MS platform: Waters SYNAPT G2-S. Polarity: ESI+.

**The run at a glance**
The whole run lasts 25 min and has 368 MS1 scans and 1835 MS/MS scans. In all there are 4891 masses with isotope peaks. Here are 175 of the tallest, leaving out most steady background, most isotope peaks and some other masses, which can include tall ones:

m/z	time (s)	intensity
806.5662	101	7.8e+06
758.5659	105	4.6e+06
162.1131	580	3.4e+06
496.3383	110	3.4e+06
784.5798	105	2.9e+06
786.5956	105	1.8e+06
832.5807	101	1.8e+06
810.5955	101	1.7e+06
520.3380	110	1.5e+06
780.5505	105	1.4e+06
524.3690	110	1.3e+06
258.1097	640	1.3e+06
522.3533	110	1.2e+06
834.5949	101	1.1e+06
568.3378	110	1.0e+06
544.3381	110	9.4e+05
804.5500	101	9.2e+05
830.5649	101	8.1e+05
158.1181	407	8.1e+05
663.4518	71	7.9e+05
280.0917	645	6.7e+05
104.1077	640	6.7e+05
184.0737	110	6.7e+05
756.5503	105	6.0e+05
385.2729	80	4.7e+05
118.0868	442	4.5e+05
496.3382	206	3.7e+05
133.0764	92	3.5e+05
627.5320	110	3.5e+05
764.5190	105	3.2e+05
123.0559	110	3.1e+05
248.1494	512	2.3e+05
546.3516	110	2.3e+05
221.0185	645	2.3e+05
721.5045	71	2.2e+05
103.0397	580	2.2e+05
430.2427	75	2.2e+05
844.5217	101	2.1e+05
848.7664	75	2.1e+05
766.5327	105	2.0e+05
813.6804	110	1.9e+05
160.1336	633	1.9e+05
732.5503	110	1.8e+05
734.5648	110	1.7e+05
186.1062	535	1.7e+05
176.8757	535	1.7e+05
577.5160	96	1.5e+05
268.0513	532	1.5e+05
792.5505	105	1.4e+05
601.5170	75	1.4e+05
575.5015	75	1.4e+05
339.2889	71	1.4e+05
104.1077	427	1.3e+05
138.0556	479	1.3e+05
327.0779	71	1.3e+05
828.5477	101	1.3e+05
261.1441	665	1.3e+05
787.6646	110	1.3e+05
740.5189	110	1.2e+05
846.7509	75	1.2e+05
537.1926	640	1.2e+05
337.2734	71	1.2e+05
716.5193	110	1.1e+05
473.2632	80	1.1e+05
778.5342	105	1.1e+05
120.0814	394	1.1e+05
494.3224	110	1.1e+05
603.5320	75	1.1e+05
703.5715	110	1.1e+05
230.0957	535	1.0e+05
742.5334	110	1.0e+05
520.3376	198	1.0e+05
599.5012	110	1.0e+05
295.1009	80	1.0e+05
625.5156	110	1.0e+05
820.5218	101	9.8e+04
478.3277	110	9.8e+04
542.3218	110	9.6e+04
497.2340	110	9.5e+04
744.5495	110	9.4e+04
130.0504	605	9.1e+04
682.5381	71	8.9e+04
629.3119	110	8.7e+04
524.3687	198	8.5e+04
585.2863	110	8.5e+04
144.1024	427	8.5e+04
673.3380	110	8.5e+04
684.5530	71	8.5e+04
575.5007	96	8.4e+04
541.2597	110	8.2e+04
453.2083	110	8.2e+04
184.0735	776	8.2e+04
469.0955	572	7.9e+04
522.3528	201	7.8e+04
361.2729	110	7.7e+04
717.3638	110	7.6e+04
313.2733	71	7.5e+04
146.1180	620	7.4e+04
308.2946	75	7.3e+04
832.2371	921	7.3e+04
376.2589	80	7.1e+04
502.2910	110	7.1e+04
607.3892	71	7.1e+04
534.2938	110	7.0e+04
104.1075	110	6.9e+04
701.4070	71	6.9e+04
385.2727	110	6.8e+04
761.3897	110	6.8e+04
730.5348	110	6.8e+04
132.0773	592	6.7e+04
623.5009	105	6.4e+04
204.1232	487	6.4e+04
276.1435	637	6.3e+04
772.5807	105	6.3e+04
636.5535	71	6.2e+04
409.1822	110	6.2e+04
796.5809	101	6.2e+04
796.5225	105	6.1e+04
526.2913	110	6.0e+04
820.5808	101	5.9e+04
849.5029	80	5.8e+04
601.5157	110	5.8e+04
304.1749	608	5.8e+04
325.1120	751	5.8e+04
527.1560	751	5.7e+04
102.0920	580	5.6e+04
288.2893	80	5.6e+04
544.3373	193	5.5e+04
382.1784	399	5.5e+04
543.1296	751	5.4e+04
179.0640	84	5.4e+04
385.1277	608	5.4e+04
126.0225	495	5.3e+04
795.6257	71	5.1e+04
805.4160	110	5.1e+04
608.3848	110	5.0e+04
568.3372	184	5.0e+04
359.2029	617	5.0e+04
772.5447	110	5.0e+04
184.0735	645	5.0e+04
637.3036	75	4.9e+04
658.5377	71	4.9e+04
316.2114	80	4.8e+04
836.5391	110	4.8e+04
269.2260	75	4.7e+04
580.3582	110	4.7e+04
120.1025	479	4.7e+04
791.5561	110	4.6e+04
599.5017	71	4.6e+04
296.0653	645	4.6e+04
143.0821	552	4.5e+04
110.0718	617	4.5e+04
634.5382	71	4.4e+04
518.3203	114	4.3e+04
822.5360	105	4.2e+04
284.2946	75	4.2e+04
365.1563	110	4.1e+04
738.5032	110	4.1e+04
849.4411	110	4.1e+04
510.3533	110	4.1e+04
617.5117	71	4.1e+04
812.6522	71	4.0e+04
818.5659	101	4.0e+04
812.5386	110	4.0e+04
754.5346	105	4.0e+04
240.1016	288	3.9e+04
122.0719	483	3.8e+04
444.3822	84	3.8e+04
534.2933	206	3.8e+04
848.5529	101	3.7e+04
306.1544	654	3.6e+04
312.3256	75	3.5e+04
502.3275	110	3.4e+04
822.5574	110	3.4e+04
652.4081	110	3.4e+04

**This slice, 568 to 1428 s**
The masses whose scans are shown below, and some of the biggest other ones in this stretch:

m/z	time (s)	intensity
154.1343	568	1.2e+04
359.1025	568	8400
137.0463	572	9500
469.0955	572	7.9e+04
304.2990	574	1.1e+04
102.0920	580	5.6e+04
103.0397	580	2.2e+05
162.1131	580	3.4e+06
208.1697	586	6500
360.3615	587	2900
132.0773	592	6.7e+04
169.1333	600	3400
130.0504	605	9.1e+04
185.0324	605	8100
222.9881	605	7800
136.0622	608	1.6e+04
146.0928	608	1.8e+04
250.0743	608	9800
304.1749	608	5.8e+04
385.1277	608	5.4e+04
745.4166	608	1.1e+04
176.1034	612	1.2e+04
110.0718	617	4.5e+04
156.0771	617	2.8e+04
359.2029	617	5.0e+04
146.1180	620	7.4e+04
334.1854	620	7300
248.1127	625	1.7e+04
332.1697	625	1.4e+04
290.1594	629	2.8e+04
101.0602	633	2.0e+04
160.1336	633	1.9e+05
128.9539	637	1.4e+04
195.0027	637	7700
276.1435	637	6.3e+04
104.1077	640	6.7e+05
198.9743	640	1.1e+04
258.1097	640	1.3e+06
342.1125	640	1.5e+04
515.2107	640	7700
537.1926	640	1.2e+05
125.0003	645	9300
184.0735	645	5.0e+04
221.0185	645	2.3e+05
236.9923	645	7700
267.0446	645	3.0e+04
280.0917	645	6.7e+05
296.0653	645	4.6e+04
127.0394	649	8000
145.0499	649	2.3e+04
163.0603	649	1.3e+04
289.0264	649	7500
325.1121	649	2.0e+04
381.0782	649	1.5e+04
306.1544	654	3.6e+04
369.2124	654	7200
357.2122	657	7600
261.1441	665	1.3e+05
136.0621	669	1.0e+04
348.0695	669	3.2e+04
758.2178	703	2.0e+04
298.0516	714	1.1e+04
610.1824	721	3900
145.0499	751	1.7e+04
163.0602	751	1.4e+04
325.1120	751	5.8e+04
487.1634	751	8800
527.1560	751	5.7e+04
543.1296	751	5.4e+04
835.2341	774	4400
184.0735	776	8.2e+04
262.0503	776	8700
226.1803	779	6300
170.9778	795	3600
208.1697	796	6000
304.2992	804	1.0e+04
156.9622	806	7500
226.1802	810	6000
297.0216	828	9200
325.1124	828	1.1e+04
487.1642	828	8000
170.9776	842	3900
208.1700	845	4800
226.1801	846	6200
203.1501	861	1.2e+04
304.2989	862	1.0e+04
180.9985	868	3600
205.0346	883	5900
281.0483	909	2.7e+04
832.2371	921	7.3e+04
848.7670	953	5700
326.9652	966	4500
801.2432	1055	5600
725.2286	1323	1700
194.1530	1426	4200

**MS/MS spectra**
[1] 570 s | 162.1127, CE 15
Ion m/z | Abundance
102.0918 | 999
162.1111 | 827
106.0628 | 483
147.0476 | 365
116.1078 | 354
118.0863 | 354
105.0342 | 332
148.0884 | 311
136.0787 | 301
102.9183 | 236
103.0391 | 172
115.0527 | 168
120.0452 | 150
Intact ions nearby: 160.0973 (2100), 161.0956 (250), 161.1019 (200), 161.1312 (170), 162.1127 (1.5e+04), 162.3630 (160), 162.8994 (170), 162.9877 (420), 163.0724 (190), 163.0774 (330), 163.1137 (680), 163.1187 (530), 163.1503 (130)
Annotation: Mass differences fit CH2O2 to 116.1078, C3H9N to 103.0391, C2H4O2 to 102.0918. Small ions: 118.0863 C5H12NO2+, 116.1078 C6H14NO+, 103.0391 C4H7O3+.

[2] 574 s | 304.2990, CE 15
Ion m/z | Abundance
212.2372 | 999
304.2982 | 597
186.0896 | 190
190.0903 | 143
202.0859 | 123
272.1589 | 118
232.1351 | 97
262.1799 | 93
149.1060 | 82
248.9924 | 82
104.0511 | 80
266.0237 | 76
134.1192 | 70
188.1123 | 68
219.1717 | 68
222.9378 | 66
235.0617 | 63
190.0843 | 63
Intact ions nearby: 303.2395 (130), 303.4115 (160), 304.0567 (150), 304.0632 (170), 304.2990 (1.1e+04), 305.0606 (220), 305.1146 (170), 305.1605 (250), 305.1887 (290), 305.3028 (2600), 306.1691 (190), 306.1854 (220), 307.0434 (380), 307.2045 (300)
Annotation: [M]+ of C21H38N; a weak lead is Benzododecinium, CCCCCCCCCCCC[N+](C)(C)Cc1ccccc1 or something close to it. Class: Benzene and substituted derivatives.
Peaks: 304.2982 = precursor | 212.2372 = C14H30N+ loss of C7H8

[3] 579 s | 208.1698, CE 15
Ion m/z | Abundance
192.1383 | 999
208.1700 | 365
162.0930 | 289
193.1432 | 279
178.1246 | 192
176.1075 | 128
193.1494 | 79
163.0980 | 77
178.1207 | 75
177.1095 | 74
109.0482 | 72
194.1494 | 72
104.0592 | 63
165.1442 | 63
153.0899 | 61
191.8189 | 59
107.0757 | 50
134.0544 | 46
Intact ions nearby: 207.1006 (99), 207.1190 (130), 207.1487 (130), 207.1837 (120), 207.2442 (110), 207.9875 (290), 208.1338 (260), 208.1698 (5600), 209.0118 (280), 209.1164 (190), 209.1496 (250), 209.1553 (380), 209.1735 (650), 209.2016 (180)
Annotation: Tentative composition C13H22NO+. A better scan would help confirm this.
Peaks: 208.1700 = precursor | 192.1383 = C12H18NO+ loss of CH4

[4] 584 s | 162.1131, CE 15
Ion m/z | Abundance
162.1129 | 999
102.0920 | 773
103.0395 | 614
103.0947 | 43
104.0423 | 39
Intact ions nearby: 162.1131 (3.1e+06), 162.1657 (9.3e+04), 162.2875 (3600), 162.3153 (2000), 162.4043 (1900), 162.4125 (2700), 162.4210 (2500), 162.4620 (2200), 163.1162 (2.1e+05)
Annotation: Ion formula C7H16NO3+; adduct and structure open. Class: Organonitrogen compounds.
Peaks: 162.1129 = precursor | 103.0395 = C4H7O3+ loss of C3H9N | 102.0920 = C5H12NO+ loss of C2H4O2

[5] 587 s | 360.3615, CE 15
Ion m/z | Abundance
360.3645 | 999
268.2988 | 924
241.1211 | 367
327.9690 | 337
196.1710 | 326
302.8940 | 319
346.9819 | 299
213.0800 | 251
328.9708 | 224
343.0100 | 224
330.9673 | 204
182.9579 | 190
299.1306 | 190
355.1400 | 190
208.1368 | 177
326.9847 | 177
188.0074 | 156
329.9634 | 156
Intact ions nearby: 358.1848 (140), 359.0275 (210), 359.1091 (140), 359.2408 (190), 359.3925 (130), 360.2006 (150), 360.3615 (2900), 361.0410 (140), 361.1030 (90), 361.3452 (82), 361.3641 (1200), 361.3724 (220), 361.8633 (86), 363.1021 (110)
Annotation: [M]+ of C25H46N; a weak lead is Cetalkonium, CCCCCCCCCCCCCCCC[N+](C)(C)Cc1ccccc1 or something close to it. Some main peaks are unassigned, so the spectrum may be mixed.

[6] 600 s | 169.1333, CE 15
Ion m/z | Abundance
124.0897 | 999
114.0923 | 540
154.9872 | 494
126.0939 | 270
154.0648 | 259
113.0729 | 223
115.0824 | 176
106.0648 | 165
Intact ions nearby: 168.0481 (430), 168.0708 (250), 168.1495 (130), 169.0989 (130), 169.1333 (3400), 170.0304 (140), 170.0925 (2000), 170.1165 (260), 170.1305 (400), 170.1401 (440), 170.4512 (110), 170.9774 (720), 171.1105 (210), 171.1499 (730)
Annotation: Small ions: 114.0923 C6H12NO+.

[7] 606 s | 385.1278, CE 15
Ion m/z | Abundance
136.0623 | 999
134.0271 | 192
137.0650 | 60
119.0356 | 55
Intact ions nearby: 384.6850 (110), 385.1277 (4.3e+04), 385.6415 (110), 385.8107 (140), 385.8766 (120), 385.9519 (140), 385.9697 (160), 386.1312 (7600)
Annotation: [M+H]+ of C14H20N6O5S: S-adenosylhomocysteine, Nc1ncnc2c1ncn2C1OC(CSCCC(N)C(=O)O)C(O)C1O, or an isomer much like it. Class: 5'-deoxyribonucleosides.
Peaks: 136.0623 = C5H6N5+ | 134.0271 = C4H8NO2S+ | 119.0356 = C5H3N4+
Chance of each structure for C14H20N6O5S [M+H]+: S-adenosylhomocysteine, Nc1ncnc2c1ncn2C1OC(CSCCC(N)C(=O)O)C(O)C1O (0.40) | none of these (0.60)

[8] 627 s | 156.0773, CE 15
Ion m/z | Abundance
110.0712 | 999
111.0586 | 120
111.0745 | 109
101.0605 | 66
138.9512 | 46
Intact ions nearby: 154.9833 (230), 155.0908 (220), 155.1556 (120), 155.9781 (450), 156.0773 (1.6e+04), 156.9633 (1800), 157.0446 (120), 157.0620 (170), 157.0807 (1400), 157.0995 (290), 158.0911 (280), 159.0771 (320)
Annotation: histidine, NC(Cc1c[nH]cn1)C(=O)O; C6H9N3O2, [M+H]+. No standard was run. Class: Carboxylic acids and derivatives.
Peaks: 110.0712 = C5H8N3+ histidine immonium | 101.0605 = C5H9O2+ loss of CHN3
Chance of each structure for C6H9N3O2 [M+H]+: histidine, NC(Cc1c[nH]cn1)C(=O)O (0.90) | none of these (0.10)

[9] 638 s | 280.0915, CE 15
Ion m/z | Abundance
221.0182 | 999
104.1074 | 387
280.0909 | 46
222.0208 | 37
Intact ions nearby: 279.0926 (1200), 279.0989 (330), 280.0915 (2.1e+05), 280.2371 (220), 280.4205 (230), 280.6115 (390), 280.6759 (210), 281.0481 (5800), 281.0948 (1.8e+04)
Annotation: Glycero-3-phosphocholine, C[N+](C)(C)CCOP(=O)([O-])OCC(O)CO; C8H20NO6P, [M+Na]+. No standard was run. Class: Glycerophospholipids.
Peaks: 280.0909 = precursor | 221.0182 = C5H11NaO6P+ from *CCOP(=O)([O-])OCC(O)CO | 104.1074 = C5H14NO+ choline
Chance of each structure for C8H20NO6P [M+Na]+: Glycero-3-phosphocholine, C[N+](C)(C)CCOP(=O)([O-])OCC(O)CO (0.95) | none of these (0.05)

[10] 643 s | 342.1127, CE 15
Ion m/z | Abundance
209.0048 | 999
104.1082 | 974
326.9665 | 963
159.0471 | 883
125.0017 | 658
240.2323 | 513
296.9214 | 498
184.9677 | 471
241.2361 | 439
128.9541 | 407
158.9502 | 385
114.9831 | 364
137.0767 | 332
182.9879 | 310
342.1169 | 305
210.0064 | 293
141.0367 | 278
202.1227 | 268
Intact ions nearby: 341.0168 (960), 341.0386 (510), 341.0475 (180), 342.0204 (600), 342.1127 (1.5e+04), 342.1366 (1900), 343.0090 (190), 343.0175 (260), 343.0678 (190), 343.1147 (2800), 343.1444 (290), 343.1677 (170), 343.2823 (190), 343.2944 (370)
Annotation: Small ions: 104.1082 C5H14NO+. Often a marker: 104.1082 (choline); isomers are possible.

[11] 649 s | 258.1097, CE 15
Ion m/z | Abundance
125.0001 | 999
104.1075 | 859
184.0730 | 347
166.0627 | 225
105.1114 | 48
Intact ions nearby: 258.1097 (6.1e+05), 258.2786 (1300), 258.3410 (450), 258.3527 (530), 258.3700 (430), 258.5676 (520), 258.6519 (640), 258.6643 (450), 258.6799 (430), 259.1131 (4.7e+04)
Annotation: Elutes with scan 9, and together they fit one molecule, C8H20NO6P, as [M+Na]+ there and [M+H]+ here. That would make the ion C8H21NO6P+.
Peaks: 184.0730 = C5H15NO4P+ loss of C3H6O2 | 166.0627 = C5H13NO3P+ loss of C3H8O3 | 125.0001 = C2H6O4P+ | 104.1075 = C5H14NO+

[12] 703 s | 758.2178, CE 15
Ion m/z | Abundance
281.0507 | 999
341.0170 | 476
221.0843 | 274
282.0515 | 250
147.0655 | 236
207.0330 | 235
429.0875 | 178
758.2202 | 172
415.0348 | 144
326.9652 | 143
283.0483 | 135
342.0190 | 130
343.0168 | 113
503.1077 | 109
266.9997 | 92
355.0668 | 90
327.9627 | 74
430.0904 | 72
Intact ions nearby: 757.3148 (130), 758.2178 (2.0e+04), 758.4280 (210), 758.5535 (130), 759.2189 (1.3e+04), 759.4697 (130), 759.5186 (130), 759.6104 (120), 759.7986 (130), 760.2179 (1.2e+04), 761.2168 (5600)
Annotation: Reads as siloxane background ion.

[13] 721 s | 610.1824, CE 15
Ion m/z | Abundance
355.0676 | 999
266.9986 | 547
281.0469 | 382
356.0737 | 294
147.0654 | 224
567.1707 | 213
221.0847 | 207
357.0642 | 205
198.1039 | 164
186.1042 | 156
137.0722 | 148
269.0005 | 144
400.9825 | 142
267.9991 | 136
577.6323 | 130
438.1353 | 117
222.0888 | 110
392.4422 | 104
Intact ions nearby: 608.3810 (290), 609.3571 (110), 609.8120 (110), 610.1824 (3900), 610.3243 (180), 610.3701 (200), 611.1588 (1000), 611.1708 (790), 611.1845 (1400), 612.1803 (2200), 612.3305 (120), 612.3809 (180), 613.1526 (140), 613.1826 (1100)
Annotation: Reads as siloxane background ion. A better scan would help confirm this.

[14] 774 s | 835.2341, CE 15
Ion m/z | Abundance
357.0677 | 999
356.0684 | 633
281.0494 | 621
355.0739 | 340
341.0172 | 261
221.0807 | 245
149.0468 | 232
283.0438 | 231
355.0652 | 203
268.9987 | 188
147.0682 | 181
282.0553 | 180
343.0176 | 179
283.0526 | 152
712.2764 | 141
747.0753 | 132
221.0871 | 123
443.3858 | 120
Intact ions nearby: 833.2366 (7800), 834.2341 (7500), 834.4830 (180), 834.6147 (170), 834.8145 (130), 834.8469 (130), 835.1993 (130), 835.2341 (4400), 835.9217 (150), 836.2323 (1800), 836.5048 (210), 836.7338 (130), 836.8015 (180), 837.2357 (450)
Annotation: Reads as siloxane background ion.

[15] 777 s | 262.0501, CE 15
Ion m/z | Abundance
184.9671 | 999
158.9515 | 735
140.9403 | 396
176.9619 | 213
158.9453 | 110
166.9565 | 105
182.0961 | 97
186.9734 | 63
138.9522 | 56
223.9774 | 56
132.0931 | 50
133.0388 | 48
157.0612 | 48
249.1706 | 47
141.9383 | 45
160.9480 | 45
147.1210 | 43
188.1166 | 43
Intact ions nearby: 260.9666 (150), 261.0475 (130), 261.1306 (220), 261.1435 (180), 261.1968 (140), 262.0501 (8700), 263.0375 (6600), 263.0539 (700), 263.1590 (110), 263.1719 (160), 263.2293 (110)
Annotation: Reads as inorganic or metal-containing ion.

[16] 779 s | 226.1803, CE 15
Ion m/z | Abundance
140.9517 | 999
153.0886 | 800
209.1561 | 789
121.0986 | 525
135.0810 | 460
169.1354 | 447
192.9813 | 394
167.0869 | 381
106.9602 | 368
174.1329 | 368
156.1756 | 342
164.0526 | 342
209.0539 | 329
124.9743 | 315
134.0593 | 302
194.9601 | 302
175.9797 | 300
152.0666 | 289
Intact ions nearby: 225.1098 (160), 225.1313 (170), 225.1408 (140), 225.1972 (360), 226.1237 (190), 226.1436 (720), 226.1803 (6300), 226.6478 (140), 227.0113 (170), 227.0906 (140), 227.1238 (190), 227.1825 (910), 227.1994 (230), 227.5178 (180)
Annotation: Tentative composition C13H24NO2+. Some main peaks are unassigned, so the spectrum may be mixed.

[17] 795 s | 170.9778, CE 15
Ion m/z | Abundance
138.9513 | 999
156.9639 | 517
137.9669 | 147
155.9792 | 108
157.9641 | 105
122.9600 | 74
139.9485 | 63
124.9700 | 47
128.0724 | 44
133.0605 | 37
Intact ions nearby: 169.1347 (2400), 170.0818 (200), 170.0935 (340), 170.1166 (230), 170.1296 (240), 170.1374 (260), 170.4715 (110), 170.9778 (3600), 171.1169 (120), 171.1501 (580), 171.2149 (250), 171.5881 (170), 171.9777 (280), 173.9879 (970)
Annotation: Reads as inorganic or metal-containing ion. The spectrum may be mixed.

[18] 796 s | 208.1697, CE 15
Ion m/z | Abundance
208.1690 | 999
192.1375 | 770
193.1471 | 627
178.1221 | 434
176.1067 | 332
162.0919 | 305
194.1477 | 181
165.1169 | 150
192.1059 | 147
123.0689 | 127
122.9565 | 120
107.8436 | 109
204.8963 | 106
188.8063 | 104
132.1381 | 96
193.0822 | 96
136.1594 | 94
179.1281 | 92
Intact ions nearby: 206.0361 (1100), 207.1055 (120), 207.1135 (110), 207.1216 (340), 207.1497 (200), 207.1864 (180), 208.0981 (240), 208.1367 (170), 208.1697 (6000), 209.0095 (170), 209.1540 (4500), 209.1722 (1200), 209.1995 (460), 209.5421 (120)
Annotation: Tentative composition C13H22NO+.

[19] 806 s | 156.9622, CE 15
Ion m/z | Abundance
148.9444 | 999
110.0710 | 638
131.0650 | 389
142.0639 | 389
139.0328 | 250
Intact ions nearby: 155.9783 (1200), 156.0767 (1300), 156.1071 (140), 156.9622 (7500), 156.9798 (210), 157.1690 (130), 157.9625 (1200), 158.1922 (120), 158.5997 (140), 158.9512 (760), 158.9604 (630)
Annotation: Tentative composition C2H5O4S2+. A better scan would help confirm this. Some main peaks are unassigned, so the spectrum may be mixed.

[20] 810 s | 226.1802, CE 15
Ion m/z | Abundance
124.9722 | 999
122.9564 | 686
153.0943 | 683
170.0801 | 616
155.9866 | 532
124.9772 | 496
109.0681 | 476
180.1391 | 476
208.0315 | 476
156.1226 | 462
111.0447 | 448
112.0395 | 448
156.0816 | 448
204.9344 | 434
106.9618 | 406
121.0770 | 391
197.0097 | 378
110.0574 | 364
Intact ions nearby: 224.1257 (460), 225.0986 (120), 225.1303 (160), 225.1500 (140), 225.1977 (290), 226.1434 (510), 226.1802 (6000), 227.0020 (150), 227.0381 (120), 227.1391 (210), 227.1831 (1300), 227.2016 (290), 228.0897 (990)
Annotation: Tentative composition C13H24NO2+. A better scan would help confirm this. Some main peaks are unassigned, so the spectrum may be mixed.

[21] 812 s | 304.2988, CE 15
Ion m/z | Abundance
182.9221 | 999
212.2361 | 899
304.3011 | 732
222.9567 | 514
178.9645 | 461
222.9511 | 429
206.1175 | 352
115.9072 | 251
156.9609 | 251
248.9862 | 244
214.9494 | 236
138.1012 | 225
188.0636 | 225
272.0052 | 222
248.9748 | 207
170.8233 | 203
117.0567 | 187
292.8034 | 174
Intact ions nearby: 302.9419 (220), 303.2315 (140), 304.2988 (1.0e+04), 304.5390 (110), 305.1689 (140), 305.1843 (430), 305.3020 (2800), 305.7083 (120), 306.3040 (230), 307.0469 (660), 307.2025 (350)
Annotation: Tentative composition C21H38N+. Some main peaks are unassigned, so the spectrum may be mixed.

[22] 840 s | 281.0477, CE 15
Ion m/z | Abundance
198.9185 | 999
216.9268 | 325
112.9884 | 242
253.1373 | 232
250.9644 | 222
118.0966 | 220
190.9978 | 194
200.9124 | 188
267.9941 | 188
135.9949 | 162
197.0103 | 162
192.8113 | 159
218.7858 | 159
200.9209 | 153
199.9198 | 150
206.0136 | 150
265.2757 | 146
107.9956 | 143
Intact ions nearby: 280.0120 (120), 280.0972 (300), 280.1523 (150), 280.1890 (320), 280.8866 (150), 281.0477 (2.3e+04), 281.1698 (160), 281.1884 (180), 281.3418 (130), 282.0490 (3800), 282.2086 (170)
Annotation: Unassigned.

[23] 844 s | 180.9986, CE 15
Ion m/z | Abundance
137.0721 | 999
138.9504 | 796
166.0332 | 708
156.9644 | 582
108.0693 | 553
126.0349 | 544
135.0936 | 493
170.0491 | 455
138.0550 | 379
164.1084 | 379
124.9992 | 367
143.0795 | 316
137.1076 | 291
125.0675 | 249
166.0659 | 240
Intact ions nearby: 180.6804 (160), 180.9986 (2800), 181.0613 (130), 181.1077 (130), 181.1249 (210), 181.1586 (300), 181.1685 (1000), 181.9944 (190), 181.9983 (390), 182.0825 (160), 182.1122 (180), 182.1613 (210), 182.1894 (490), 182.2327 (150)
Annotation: No annotation. The spectrum may be mixed.

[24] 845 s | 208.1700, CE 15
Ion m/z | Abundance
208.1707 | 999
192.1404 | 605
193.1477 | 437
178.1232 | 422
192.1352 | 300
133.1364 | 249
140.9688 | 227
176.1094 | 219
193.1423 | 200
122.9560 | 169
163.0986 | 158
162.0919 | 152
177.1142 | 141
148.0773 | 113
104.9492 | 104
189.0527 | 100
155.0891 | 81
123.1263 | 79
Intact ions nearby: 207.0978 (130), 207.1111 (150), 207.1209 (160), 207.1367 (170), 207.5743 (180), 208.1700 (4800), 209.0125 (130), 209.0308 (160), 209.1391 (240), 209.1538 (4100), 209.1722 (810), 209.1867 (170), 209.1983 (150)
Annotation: Tentative composition C13H22NO+. A better scan would help confirm this. Some main peaks are unassigned, so the spectrum may be mixed.

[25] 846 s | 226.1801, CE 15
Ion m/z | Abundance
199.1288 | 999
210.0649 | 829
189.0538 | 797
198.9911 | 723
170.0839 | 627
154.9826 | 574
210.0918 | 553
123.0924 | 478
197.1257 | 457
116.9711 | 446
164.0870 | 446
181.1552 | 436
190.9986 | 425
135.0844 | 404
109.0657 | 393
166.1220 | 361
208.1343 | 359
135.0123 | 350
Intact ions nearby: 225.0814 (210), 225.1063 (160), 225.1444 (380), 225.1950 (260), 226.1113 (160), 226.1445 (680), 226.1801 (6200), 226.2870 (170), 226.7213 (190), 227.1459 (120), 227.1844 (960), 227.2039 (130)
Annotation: Tentative composition C13H24NO2+. Some main peaks are unassigned, so the spectrum may be mixed.

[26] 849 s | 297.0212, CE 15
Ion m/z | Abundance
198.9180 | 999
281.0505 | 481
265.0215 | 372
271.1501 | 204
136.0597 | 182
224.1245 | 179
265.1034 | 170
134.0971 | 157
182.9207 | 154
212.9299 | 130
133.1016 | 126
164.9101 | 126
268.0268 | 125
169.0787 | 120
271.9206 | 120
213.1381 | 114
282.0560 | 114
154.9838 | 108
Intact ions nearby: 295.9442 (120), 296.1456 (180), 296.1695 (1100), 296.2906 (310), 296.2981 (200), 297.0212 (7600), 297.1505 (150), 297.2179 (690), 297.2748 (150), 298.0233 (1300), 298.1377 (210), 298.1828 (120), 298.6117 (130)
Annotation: No confident match or formula.

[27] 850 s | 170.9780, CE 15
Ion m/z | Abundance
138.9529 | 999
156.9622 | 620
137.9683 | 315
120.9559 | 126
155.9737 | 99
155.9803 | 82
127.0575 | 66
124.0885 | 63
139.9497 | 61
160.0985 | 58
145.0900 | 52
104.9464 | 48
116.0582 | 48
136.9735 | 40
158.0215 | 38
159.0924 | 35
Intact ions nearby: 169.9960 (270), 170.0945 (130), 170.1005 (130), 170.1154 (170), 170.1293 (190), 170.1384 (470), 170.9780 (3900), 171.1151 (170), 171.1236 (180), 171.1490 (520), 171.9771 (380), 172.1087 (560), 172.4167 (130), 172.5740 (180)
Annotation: Reads as inorganic or metal-containing ion.

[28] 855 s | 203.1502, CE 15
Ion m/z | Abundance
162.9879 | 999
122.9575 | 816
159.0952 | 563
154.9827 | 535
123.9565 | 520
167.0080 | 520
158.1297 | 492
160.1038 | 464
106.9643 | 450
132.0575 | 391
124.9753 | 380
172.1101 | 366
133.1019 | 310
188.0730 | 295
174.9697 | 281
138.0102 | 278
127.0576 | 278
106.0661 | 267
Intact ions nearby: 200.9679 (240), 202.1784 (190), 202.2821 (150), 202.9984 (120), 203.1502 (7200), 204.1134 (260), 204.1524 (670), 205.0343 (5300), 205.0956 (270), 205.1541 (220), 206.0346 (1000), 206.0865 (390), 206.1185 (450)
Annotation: Mass differences fit CH5N to 172.1101, CH3NO to 158.1297.

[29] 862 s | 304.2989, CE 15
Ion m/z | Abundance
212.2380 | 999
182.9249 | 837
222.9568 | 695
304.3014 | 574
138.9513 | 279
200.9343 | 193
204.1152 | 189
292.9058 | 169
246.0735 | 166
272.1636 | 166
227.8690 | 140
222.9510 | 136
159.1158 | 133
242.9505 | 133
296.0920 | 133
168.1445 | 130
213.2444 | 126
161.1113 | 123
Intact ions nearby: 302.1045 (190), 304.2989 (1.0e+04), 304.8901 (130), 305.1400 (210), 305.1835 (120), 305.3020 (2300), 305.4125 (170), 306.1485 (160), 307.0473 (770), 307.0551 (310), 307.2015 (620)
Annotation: [M]+ of C21H38N; a weak lead is Benzododecinium, CCCCCCCCCCCC[N+](C)(C)Cc1ccccc1 or something close to it. Some main peaks are unassigned, so the spectrum may be mixed.

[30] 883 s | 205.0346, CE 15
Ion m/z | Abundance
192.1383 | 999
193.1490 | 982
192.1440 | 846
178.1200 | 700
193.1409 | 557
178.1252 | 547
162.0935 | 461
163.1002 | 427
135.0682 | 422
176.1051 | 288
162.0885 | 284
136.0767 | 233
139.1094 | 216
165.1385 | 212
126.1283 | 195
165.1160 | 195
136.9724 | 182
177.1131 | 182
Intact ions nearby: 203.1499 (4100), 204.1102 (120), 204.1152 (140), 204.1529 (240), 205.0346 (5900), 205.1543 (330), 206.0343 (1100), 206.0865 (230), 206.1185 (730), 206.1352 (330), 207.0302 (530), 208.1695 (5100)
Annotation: Mass differences fit C5H8 to 136.9724.

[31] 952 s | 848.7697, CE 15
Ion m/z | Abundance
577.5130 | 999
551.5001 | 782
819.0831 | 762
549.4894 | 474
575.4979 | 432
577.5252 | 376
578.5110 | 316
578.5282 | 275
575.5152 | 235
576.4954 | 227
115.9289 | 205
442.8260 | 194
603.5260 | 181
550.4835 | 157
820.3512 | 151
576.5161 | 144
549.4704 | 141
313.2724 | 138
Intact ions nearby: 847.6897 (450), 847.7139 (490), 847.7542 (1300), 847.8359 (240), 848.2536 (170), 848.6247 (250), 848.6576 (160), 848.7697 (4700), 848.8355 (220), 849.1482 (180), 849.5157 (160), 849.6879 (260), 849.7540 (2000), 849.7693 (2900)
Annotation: Tentative composition C53H102NO6+. A better scan would help confirm this.

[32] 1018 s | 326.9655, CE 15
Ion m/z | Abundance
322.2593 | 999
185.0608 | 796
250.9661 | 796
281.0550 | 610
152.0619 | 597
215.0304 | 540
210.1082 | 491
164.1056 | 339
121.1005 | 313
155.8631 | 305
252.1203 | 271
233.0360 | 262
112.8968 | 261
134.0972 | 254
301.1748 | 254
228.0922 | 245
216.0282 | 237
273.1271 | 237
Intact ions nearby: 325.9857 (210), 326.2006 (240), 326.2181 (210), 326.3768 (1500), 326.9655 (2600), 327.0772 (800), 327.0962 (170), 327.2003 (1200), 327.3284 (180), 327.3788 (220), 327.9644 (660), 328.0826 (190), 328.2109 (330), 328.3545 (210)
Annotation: Unassigned. The spectrum may be mixed.

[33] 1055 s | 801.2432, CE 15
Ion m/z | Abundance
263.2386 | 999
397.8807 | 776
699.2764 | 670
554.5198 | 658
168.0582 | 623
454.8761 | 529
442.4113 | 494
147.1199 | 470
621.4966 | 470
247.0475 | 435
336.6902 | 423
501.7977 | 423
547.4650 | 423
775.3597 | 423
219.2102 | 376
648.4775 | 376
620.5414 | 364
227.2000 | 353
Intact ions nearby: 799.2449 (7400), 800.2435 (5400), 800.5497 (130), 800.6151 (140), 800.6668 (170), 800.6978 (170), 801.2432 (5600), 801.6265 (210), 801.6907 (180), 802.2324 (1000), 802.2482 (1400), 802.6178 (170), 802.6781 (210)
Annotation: Not annotated.

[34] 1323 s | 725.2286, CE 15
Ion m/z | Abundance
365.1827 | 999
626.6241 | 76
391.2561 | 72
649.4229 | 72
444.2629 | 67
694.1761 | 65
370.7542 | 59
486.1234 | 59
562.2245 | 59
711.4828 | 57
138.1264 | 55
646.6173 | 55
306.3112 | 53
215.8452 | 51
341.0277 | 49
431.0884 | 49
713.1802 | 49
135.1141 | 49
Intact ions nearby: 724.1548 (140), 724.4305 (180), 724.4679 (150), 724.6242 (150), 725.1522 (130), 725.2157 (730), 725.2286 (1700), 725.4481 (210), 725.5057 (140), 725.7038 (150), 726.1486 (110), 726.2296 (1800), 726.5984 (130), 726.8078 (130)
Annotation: Unassigned. The spectrum may be mixed.

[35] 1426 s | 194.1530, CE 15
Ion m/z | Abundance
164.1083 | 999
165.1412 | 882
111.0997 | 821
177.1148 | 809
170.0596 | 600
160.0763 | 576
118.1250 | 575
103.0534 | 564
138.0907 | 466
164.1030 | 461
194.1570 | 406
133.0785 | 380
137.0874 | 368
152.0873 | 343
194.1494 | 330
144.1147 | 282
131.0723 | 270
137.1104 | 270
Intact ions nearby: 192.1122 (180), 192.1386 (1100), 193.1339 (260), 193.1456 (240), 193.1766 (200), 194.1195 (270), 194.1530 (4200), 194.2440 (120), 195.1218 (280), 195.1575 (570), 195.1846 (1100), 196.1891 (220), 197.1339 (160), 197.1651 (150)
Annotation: Tentative composition C12H20NO+. Some main peaks are unassigned, so the spectrum may be mixed.

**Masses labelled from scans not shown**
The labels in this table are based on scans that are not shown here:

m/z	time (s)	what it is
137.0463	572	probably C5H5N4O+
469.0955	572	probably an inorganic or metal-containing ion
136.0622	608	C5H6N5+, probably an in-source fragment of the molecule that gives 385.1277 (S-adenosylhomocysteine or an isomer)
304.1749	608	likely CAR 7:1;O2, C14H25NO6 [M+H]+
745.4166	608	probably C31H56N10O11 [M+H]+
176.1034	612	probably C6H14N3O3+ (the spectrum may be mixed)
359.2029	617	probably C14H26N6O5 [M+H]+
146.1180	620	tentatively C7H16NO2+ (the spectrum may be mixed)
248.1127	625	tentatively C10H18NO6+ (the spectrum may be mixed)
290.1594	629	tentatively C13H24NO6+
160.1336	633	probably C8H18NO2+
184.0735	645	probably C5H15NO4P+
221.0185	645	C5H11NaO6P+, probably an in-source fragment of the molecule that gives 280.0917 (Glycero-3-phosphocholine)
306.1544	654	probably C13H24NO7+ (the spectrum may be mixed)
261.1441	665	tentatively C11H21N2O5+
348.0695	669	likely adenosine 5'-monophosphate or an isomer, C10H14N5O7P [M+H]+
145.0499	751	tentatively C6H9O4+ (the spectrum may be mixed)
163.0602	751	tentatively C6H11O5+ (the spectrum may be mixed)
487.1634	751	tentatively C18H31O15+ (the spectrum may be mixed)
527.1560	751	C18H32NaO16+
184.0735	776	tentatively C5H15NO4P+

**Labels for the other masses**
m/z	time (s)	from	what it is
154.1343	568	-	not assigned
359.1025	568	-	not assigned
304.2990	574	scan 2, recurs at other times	tentatively Benzododecinium or an isomer, C21H38N [M]+, usually a lab contaminant (perhaps background, or a peak's tail)
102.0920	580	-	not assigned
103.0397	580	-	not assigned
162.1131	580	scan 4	C7H16NO3+
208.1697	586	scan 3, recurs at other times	tentatively C13H22NO+ (perhaps background, or a peak's tail)
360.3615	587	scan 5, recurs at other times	tentatively Cetalkonium or an isomer, C25H46N [M]+ (the spectrum may be mixed), usually a lab contaminant (perhaps background, or a peak's tail)
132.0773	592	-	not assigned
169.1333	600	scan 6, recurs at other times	not assigned (perhaps background, or a peak's tail)
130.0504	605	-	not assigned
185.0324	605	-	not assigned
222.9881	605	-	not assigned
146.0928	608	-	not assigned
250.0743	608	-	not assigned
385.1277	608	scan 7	S-adenosylhomocysteine or an isomer, C14H20N6O5S [M+H]+
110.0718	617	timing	probably an in-source fragment of the molecule that gives 156.0771 (histidine)
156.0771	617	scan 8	histidine, C6H9N3O2 [M+H]+
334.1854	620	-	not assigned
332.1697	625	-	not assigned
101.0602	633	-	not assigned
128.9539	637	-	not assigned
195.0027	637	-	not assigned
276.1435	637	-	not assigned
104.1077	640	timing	probably an in-source fragment of the molecule that gives 280.0917 (Glycero-3-phosphocholine)
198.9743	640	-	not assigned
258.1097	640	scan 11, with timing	probably [M+H]+ of the molecule that gives 280.0917 (Glycero-3-phosphocholine)
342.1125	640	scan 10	not assigned
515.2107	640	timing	probably [2M+H]+ of the molecule that gives 280.0917 (Glycero-3-phosphocholine)
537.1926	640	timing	probably [2M+Na]+ of the molecule that gives 280.0917 (Glycero-3-phosphocholine)
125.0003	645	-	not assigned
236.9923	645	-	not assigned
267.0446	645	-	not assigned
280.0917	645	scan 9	Glycero-3-phosphocholine, C8H20NO6P [M+Na]+
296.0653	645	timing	probably [M+K]+ of the molecule that gives 280.0917 (Glycero-3-phosphocholine)
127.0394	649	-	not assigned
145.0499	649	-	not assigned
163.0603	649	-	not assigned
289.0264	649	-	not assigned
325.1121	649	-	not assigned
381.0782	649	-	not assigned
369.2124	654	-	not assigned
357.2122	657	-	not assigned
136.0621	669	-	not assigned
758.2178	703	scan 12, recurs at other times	probably a siloxane background ion (perhaps background, or a peak's tail)
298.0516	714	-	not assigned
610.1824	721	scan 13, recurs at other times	probably a siloxane background ion (perhaps background, or a peak's tail)
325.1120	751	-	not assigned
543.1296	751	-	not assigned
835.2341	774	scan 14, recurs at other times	probably a siloxane background ion (perhaps background, or a peak's tail)
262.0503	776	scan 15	probably an inorganic or metal-containing ion
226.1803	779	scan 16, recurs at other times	tentatively C13H24NO2+ (the spectrum may be mixed) (perhaps background, or a peak's tail)
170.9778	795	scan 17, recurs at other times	probably an inorganic or metal-containing ion (perhaps background, or a peak's tail)
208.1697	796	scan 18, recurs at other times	tentatively C13H22NO+ (perhaps background, or a peak's tail)
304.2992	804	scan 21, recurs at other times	tentatively C21H38N+ (the spectrum may be mixed) (perhaps background, or a peak's tail)
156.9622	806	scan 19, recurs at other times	tentatively C2H5O4S2+ (the spectrum may be mixed) (perhaps background, or a peak's tail)
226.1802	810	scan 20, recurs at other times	tentatively C13H24NO2+ (the spectrum may be mixed) (perhaps background, or a peak's tail)
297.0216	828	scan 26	not assigned
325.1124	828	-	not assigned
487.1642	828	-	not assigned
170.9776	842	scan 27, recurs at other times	probably an inorganic or metal-containing ion (perhaps background, or a peak's tail)
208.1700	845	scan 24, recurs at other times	tentatively C13H22NO+ (the spectrum may be mixed) (perhaps background, or a peak's tail)
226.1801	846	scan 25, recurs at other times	tentatively C13H24NO2+ (the spectrum may be mixed) (perhaps background, or a peak's tail)
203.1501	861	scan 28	not assigned
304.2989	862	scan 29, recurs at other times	tentatively Benzododecinium or an isomer, C21H38N [M]+ (the spectrum may be mixed), usually a lab contaminant (perhaps background, or a peak's tail)
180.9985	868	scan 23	not assigned
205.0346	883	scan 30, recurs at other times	not assigned (perhaps background, or a peak's tail)
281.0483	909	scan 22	not assigned
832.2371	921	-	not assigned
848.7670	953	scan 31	tentatively C53H102NO6+
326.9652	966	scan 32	not assigned
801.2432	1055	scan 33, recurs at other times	not assigned (perhaps background, or a peak's tail)
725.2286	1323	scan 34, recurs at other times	not assigned (perhaps background, or a peak's tail)
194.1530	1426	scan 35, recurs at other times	tentatively C12H20NO+ (the spectrum may be mixed) (perhaps background, or a peak's tail)

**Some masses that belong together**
- At 608 s, 2 masses probably come from one molecule, S-adenosylhomocysteine or an isomer (C14H20N6O5S): 385.1277 [M+H]+ and 136.0622 fragment.
- At 617 s, 2 masses probably come from one molecule, histidine (C6H9N3O2): 156.0771 [M+H]+ and 110.0718 fragment.
- At 645 s, 7 masses probably come from one molecule, Glycero-3-phosphocholine (C8H20NO6P): 280.0917 [M+Na]+, 258.1097 [M+H]+, 296.0653 [M+K]+, 515.2107 [2M+H]+, 537.1926 [2M+Na]+, 104.1077 fragment and 221.0185 fragment.